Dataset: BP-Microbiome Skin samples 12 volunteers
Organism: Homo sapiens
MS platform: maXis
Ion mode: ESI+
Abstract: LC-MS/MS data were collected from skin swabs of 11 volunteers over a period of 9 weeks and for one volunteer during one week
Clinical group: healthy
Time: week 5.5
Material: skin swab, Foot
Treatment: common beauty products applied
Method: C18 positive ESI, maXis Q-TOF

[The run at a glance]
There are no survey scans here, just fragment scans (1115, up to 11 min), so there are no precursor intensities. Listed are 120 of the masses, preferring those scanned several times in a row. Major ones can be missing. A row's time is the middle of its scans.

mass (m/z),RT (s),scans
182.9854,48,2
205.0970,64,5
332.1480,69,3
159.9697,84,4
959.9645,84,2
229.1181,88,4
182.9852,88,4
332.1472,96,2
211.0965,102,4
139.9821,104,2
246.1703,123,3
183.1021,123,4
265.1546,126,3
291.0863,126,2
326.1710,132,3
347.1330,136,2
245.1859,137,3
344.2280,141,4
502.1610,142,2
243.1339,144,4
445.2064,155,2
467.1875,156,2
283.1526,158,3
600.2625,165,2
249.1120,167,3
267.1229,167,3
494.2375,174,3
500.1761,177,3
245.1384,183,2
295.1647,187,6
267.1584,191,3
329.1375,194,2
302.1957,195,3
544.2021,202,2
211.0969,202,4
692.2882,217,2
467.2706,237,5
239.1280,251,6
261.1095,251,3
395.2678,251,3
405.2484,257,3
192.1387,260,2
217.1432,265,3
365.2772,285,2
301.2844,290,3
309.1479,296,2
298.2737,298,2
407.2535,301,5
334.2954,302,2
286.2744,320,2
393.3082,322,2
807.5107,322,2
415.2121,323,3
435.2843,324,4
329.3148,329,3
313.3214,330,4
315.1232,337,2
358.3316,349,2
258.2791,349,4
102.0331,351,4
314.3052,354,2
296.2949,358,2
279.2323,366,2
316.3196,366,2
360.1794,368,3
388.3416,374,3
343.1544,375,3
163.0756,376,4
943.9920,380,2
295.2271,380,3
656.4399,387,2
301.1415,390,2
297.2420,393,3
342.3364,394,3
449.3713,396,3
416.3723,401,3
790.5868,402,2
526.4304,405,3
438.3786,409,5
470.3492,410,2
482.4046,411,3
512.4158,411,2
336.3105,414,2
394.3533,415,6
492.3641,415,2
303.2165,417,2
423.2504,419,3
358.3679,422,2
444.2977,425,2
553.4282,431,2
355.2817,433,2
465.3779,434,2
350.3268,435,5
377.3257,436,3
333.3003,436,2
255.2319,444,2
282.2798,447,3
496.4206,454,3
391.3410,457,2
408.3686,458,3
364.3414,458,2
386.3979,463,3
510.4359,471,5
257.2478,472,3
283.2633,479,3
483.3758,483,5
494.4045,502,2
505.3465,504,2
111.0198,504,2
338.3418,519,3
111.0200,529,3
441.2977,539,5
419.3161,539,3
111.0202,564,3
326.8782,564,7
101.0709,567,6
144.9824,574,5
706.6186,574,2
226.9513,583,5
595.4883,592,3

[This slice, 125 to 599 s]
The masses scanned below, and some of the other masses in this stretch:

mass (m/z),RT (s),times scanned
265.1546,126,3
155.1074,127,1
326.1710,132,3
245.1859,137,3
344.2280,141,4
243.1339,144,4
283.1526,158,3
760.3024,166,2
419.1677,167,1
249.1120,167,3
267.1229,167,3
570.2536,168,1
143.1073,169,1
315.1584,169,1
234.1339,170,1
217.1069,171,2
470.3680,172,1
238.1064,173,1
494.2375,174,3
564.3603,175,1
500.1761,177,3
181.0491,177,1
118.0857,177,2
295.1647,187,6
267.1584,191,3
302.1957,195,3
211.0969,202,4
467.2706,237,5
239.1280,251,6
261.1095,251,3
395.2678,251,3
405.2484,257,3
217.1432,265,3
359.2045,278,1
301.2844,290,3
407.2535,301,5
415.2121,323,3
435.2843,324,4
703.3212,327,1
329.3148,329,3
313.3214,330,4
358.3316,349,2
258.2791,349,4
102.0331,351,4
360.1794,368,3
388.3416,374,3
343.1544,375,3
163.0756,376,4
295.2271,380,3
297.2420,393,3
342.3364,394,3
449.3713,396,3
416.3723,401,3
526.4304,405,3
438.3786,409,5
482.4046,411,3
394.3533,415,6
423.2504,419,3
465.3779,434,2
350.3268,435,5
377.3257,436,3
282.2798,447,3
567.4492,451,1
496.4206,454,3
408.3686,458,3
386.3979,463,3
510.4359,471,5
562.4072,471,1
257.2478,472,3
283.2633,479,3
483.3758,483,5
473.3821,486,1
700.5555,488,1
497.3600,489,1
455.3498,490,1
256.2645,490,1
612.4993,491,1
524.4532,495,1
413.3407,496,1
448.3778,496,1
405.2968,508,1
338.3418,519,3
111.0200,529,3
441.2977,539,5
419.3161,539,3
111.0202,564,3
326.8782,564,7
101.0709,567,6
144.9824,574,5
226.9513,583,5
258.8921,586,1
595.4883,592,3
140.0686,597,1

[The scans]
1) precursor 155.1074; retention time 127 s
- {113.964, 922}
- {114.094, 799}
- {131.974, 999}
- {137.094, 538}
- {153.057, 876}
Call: Ion formula probably C9H15O2+. May be an in-source fragment. Some main peaks are unassigned, so the spectrum may be mixed.

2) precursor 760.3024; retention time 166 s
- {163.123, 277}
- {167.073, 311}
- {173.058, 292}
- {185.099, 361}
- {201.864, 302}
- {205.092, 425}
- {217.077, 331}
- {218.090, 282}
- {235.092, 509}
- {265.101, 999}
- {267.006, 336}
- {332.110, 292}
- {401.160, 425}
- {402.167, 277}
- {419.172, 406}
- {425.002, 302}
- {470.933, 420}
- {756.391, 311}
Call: Ion formula probably C34H50NO18+. This scan alone may not settle the call. (p = 0.89).
Assigned peaks: 401.160 = C22H25O7+ | 265.101 = C21H13+ | 173.058 = C11H9O2+

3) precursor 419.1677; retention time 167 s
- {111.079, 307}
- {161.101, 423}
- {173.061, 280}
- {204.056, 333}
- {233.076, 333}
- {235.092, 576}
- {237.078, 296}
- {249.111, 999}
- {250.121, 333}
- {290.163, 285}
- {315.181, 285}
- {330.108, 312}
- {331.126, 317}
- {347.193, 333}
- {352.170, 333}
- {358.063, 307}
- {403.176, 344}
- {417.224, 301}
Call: Ion formula probably C20H28NaO8+.

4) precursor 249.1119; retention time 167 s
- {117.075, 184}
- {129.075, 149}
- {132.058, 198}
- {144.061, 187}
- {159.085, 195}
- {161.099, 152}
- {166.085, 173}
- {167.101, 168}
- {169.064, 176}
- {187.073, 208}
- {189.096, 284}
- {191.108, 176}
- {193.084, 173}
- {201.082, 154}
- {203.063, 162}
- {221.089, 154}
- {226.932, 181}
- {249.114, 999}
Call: Ion formula probably C14H17O4+. Some main peaks are unassigned, so the spectrum may be mixed.

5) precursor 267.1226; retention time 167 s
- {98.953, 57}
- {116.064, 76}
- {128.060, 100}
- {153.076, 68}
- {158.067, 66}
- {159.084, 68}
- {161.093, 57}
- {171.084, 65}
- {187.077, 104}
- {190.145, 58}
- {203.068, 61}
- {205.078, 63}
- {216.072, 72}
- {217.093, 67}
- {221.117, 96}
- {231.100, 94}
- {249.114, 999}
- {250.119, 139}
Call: Ion formula probably C14H19O5+. (p = 0.90).
Assigned peaks: 249.114 = C14H17O4+ | 231.100 = C14H15O3+ | 221.117 = C13H17O3+ | 203.068 = C12H11O3+ | 153.076 = C5H13O5+

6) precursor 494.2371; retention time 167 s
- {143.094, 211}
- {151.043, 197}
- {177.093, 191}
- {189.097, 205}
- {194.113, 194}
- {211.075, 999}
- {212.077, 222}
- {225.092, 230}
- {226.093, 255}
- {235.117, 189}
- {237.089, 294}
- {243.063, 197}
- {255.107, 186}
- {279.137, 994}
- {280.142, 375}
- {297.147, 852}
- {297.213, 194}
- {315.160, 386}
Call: Ion formula probably C25H36NO9+. This scan alone may not settle the call. (p = 0.76).
Assigned peaks: 315.160 = C19H23O4+ | 297.147 = C19H21O3+ | 255.107 = C9H19O8+ | 243.063 = C14H11O4+ | 237.089 = C16H13O2+ | 235.117 = C10H19O6+ | 226.093 = C7H16NO7+ | 225.092 = C15H13O2+ | 211.075 = C14H11O2+

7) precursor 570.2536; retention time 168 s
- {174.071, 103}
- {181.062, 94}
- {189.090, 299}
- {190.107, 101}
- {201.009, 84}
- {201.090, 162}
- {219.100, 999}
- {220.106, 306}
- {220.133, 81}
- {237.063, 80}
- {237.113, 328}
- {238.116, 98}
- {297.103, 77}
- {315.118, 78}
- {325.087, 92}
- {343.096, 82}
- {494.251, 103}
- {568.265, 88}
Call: Ion formula probably C27H40NO12+. (p = 0.64).
Candidates for C27H36O12 [M+NH4]+, with the chance of each: 5'-Methoxyisolariciresinol 3alpha-O-beta-glucopyranoside, COc1cc2c(cc1O)C(c1cc(OC)c(O)c(OC)c1)C(COC1OC(CO)C(O)C(O)C1O)C(CO)C2: 0.20 | COc1cc2c(cc1O)C(c1cc(OC)c(O)c(OC)c1)C(CO)C(COC1OC(CO)C(O)C(O)C1O)C2: 0.12 | none of these: 0.68
Assigned peaks: 237.113 = C13H17O4+ | 220.133 = C13H18NO2+ | 219.100 = C13H15O3+ | 201.090 = C13H13O2+ | 190.107 = C8H16NO4+ | 189.090 = C12H13O2+

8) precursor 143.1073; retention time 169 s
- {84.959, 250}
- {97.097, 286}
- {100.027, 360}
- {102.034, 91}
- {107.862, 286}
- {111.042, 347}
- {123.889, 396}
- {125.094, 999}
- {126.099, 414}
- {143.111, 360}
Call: The ion is C8H15O2+. This scan alone may not settle the call. Some main peaks are unassigned, so the spectrum may be mixed.

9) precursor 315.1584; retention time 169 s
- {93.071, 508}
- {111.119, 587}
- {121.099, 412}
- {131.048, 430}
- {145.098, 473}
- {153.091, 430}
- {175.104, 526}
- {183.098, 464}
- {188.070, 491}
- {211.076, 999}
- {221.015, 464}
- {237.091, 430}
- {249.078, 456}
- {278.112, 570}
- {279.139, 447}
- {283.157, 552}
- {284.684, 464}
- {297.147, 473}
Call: Mass differences fit H2O to 297.147, 2 H2O to 279.139. Low-mass fragments fit 93.071 C7H9+.

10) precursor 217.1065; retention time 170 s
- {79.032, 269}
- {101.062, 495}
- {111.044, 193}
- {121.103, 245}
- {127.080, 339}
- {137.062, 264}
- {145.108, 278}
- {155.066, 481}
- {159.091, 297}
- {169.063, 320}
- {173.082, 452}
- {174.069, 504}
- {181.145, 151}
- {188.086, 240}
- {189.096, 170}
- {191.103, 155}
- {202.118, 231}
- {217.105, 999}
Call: The ion is C10H17O5+. This scan alone may not settle the call. Some main peaks are unassigned, so the spectrum may be mixed.

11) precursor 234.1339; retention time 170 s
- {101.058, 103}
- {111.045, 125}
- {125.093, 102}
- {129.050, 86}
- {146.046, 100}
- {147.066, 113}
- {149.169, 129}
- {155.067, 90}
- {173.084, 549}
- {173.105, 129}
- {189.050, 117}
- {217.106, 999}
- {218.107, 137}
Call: Tentatively Lactone G (AA-DEG), O=C1CCCCC(=O)OCCOCCO1 (C10H16O5, [M+NH4]+). This scan alone may not settle the call. (p = 0.60).
Candidates for C10H16O5 [M+NH4]+, with the chance of each: Lactone G (AA-DEG), O=C1CCCCC(=O)OCCOCCO1: 0.60 | 6-(2-ethenoxyethoxy)-6-oxohexanoic acid, C=COCCOC(=O)CCCCC(=O)O: 0.03 | none of these: 0.37
Assigned peaks: 217.106 = C10H17O5+ | 147.066 = C6H11O4+ | 111.045 = C6H7O2+

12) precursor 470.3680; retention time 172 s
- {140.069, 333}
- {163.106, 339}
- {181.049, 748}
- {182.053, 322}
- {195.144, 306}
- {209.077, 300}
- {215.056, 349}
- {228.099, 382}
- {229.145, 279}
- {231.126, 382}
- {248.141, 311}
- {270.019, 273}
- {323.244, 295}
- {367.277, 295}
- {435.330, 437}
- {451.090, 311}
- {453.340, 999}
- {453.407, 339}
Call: Ion formula probably C24H48N5O4+. This spectrum alone may not be enough to confirm it.

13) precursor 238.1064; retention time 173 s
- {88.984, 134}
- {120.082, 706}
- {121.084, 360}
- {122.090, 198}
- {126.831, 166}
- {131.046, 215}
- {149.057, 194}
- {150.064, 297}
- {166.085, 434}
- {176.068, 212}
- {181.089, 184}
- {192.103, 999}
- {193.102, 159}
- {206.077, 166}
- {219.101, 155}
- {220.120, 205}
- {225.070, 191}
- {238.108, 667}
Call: Likely formula C12H15NO4 ([M+H]+, ion C12H16NO4+). Some main peaks are unassigned, so the spectrum may be mixed.

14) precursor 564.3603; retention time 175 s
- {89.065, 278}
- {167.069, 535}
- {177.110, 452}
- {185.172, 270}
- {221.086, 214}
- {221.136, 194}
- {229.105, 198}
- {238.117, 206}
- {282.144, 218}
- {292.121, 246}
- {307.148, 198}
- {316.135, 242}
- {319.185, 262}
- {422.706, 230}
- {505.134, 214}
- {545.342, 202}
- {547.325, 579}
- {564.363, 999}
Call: Ion formula probably C24H54NO13+. This scan alone may not settle the call.

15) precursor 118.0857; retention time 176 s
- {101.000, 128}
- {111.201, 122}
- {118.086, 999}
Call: Ion formula probably C5H12NO2+. This scan alone may not settle the call.

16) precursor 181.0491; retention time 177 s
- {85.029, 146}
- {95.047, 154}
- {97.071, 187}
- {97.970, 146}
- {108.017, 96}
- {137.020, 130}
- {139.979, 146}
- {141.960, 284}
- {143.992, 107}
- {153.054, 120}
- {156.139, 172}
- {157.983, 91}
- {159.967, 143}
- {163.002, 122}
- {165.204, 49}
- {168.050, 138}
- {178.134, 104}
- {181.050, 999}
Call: Ion formula probably C9H9O4+. This scan alone may not settle the call. Some main peaks are unassigned, so the spectrum may be mixed.

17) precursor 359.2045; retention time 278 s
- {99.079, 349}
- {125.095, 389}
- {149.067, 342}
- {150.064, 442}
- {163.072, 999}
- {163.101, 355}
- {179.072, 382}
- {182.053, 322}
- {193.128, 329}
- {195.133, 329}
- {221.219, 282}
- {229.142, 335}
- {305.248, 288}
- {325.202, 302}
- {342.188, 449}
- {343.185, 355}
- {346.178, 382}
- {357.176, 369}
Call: No confident match or formula.

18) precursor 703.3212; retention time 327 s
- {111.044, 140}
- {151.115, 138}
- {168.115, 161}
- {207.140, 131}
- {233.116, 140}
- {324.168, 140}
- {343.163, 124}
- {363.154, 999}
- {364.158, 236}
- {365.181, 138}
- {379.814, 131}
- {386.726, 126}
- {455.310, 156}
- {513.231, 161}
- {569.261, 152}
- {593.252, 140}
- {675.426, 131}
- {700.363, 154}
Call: Unknown.

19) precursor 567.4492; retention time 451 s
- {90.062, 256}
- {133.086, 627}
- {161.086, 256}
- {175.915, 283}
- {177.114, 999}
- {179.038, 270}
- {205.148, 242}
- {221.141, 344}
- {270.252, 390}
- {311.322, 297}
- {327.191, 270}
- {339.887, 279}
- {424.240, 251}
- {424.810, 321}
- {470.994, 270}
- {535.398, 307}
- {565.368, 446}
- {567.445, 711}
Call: Ion formula probably C30H63O9+. This scan alone may not settle the call. Some main peaks are unassigned, so the spectrum may be mixed.

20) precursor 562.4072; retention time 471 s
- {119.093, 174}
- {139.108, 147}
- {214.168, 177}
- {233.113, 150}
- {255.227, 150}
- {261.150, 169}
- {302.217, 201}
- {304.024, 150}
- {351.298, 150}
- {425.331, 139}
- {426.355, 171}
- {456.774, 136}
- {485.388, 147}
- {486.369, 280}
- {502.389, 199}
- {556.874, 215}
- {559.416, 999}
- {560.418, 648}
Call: Mass differences fit C2H4O2 to 502.389.

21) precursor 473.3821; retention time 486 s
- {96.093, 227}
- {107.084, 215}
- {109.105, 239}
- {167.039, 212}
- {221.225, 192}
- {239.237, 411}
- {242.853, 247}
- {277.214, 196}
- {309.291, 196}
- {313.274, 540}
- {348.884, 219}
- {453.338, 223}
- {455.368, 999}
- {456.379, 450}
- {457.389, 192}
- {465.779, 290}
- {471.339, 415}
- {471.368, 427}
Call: Mass differences fit H2O to 455.368.

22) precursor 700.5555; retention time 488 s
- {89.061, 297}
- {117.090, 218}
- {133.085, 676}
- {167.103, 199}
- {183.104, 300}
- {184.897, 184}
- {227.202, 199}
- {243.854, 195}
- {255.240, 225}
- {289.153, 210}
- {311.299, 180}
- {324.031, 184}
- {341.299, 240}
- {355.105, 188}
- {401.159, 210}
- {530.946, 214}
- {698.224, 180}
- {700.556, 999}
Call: Ion formula probably C36H78NO11+. This scan alone may not settle the call. Some main peaks are unassigned, so the spectrum may be mixed.

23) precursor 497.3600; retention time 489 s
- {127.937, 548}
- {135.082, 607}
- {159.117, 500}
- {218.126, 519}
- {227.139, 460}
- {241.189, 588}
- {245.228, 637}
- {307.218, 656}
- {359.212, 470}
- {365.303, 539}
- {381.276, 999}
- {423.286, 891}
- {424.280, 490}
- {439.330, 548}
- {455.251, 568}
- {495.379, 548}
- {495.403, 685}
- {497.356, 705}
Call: Low-mass fragments fit 159.117 C12H15+.

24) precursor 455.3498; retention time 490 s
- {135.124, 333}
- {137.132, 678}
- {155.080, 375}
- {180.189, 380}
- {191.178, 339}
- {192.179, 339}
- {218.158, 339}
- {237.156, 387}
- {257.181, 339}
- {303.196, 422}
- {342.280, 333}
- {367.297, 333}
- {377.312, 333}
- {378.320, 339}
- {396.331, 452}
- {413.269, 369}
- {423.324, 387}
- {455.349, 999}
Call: The ion is C30H47O3+. This scan alone may not settle the call. Some main peaks are unassigned, so the spectrum may be mixed.

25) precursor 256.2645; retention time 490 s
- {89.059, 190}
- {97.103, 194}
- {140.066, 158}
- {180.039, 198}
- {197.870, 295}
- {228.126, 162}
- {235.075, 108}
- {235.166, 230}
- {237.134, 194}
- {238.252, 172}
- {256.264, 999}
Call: Ion formula probably C16H34NO+. This scan alone may not settle the call. Some main peaks are unassigned, so the spectrum may be mixed.

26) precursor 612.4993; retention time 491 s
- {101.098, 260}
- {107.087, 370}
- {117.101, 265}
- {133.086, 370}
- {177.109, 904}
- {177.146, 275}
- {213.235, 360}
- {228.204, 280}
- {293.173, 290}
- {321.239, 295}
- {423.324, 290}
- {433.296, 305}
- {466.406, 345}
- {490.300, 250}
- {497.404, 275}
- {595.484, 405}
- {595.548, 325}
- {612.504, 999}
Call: Ion formula probably C32H70NO9+. This scan alone may not settle the call. Some main peaks are unassigned, so the spectrum may be mixed.

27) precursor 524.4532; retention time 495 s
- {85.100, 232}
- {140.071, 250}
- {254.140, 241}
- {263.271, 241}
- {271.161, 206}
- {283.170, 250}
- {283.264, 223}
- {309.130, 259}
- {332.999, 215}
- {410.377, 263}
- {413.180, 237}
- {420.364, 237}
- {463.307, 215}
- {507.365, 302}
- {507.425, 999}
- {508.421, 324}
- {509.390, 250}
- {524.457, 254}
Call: Ion formula probably C28H62NO7+. This scan alone may not settle the call.

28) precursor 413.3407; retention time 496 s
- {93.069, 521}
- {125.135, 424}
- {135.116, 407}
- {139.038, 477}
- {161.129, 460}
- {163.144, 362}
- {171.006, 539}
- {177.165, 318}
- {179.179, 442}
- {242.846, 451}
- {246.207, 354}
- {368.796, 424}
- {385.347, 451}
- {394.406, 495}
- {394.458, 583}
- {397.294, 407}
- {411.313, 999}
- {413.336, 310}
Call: Ion formula probably C28H45O2+. This ion alone may not settle the call. Some main peaks are unassigned, so the spectrum may be mixed.

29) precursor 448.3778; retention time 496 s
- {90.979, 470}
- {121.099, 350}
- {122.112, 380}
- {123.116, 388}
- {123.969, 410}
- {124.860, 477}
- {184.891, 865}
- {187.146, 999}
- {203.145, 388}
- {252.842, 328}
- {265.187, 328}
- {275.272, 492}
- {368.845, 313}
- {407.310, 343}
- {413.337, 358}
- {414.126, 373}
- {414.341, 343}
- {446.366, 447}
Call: Ion formula probably C28H50NO3+. Some main peaks are unassigned, so the spectrum may be mixed.

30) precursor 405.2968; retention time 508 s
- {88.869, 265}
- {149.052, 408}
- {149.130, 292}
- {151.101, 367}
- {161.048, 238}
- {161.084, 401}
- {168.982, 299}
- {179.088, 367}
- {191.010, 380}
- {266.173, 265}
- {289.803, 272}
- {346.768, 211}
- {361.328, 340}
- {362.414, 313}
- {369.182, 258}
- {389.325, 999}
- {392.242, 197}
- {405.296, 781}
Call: Ion formula probably C23H42NaO4+. This ion alone may not settle the call. Some main peaks are unassigned, so the spectrum may be mixed.

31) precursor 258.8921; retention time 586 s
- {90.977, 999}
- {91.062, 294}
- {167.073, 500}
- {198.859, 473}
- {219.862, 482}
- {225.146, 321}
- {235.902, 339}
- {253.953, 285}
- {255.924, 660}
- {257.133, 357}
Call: Likely inorganic or metal-containing ion. This scan alone may not settle the call. (p = 0.75)

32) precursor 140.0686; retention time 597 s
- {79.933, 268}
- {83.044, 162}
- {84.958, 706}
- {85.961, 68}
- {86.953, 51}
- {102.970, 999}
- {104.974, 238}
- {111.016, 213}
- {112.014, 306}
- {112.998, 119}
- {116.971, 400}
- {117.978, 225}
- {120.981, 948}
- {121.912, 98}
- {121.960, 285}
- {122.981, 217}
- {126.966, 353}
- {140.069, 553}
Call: Ion formula probably C5H11NNaO2+. This ion alone may not settle the call. Some main peaks are unassigned, so the spectrum may be mixed.

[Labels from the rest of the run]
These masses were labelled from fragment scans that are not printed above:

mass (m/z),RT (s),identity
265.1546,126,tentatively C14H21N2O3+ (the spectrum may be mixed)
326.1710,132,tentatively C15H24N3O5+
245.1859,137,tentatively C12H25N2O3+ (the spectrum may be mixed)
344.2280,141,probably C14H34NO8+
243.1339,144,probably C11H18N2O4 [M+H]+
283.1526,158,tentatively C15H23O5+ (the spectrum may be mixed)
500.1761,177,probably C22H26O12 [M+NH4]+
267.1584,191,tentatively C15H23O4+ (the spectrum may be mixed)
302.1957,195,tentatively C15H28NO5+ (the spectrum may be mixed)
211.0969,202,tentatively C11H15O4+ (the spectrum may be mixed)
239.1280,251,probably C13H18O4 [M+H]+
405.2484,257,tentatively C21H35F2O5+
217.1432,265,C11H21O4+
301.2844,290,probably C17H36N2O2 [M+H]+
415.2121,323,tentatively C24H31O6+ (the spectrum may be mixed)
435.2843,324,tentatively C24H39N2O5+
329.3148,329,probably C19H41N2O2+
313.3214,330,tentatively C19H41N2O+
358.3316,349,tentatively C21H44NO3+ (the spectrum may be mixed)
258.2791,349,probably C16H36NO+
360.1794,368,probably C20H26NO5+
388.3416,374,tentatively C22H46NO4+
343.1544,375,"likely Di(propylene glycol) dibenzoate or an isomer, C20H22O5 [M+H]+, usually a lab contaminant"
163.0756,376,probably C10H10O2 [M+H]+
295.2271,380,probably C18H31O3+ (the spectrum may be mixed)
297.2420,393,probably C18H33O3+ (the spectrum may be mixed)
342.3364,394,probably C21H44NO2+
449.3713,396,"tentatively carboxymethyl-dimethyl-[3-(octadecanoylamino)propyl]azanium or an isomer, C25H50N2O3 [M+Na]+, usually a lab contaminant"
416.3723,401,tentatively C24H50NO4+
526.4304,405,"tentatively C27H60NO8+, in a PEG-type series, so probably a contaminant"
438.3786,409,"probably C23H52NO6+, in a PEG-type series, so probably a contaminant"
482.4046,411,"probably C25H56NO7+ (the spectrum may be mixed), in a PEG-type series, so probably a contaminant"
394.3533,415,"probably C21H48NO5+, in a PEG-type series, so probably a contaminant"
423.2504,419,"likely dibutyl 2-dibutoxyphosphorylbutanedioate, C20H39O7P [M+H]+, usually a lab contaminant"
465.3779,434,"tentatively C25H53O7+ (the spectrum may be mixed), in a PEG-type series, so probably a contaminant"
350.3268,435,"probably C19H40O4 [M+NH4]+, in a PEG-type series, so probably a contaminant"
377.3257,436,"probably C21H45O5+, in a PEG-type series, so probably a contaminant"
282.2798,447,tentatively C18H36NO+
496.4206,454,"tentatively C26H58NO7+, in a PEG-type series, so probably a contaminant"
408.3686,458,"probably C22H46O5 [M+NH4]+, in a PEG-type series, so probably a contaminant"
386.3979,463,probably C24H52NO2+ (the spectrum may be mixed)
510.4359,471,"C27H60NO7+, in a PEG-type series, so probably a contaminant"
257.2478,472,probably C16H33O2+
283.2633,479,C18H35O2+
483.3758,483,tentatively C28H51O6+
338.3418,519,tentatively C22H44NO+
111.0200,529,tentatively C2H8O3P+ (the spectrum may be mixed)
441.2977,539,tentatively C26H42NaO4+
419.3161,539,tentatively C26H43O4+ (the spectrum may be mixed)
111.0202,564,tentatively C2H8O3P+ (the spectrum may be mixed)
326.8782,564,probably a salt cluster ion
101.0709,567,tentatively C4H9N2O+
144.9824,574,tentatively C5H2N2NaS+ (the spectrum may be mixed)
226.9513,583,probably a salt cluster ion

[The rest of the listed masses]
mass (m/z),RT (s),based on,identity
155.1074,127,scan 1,tentatively C9H15O2+ (the spectrum may be mixed)
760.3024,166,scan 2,tentatively C34H50NO18+
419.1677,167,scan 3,tentatively C20H28NaO8+
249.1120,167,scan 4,tentatively C14H17O4+ (the spectrum may be mixed)
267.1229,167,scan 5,tentatively C14H19O5+
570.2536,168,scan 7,tentatively C27H40NO12+
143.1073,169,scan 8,probably C8H15O2+ (the spectrum may be mixed)
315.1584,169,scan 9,unknown
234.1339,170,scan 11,"tentatively Lactone G (AA-DEG), C10H16O5 [M+NH4]+, usually a lab contaminant"
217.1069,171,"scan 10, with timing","probably [M+H]+ of the molecule that gives 234.1339 (tentatively Lactone G (AA-DEG)), usually a lab contaminant"
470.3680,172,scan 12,tentatively C24H48N5O4+
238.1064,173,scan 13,probably C12H15NO4 [M+H]+ (the spectrum may be mixed)
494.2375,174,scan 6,tentatively C25H36NO9+
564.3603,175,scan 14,tentatively C24H54NO13+
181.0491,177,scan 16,tentatively C9H9O4+ (the spectrum may be mixed)
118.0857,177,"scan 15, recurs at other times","tentatively C5H12NO2+ (perhaps background, or a peak's tail)"
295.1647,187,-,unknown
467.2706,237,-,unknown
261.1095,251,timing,probably [M+Na]+ of the molecule that gives 239.1280 (C13H18O4)
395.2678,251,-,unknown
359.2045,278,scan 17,unknown
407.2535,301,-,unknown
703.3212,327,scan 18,unknown
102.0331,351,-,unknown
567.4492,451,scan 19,"tentatively C30H63O9+ (the spectrum may be mixed), in a PEG-type series, so probably a contaminant"
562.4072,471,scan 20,unknown
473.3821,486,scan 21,unknown
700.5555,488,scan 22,tentatively C36H78NO11+ (the spectrum may be mixed)
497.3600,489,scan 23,unknown
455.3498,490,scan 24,probably C30H47O3+ (the spectrum may be mixed)
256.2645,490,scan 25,tentatively C16H34NO+ (the spectrum may be mixed)
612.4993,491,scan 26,tentatively C32H70NO9+ (the spectrum may be mixed)
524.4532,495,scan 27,tentatively C28H62NO7+
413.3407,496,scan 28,tentatively C28H45O2+ (the spectrum may be mixed)
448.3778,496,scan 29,tentatively C28H50NO3+ (the spectrum may be mixed)
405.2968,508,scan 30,tentatively C23H42NaO4+ (the spectrum may be mixed)
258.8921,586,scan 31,probably an inorganic or metal-containing ion
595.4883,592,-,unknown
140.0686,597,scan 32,tentatively C5H11NNaO2+ (the spectrum may be mixed)

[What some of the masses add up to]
- At 170 s, 2 masses probably come from one molecule, tentatively Lactone G (AA-DEG) (C10H16O5), usually a lab contaminant: 234.1339 [M+NH4]+ and 217.1069 [M+H]+.
- At 251 s, 2 masses probably come from one molecule, C13H18O4: 239.1280 [M+H]+ and 261.1095 [M+Na]+.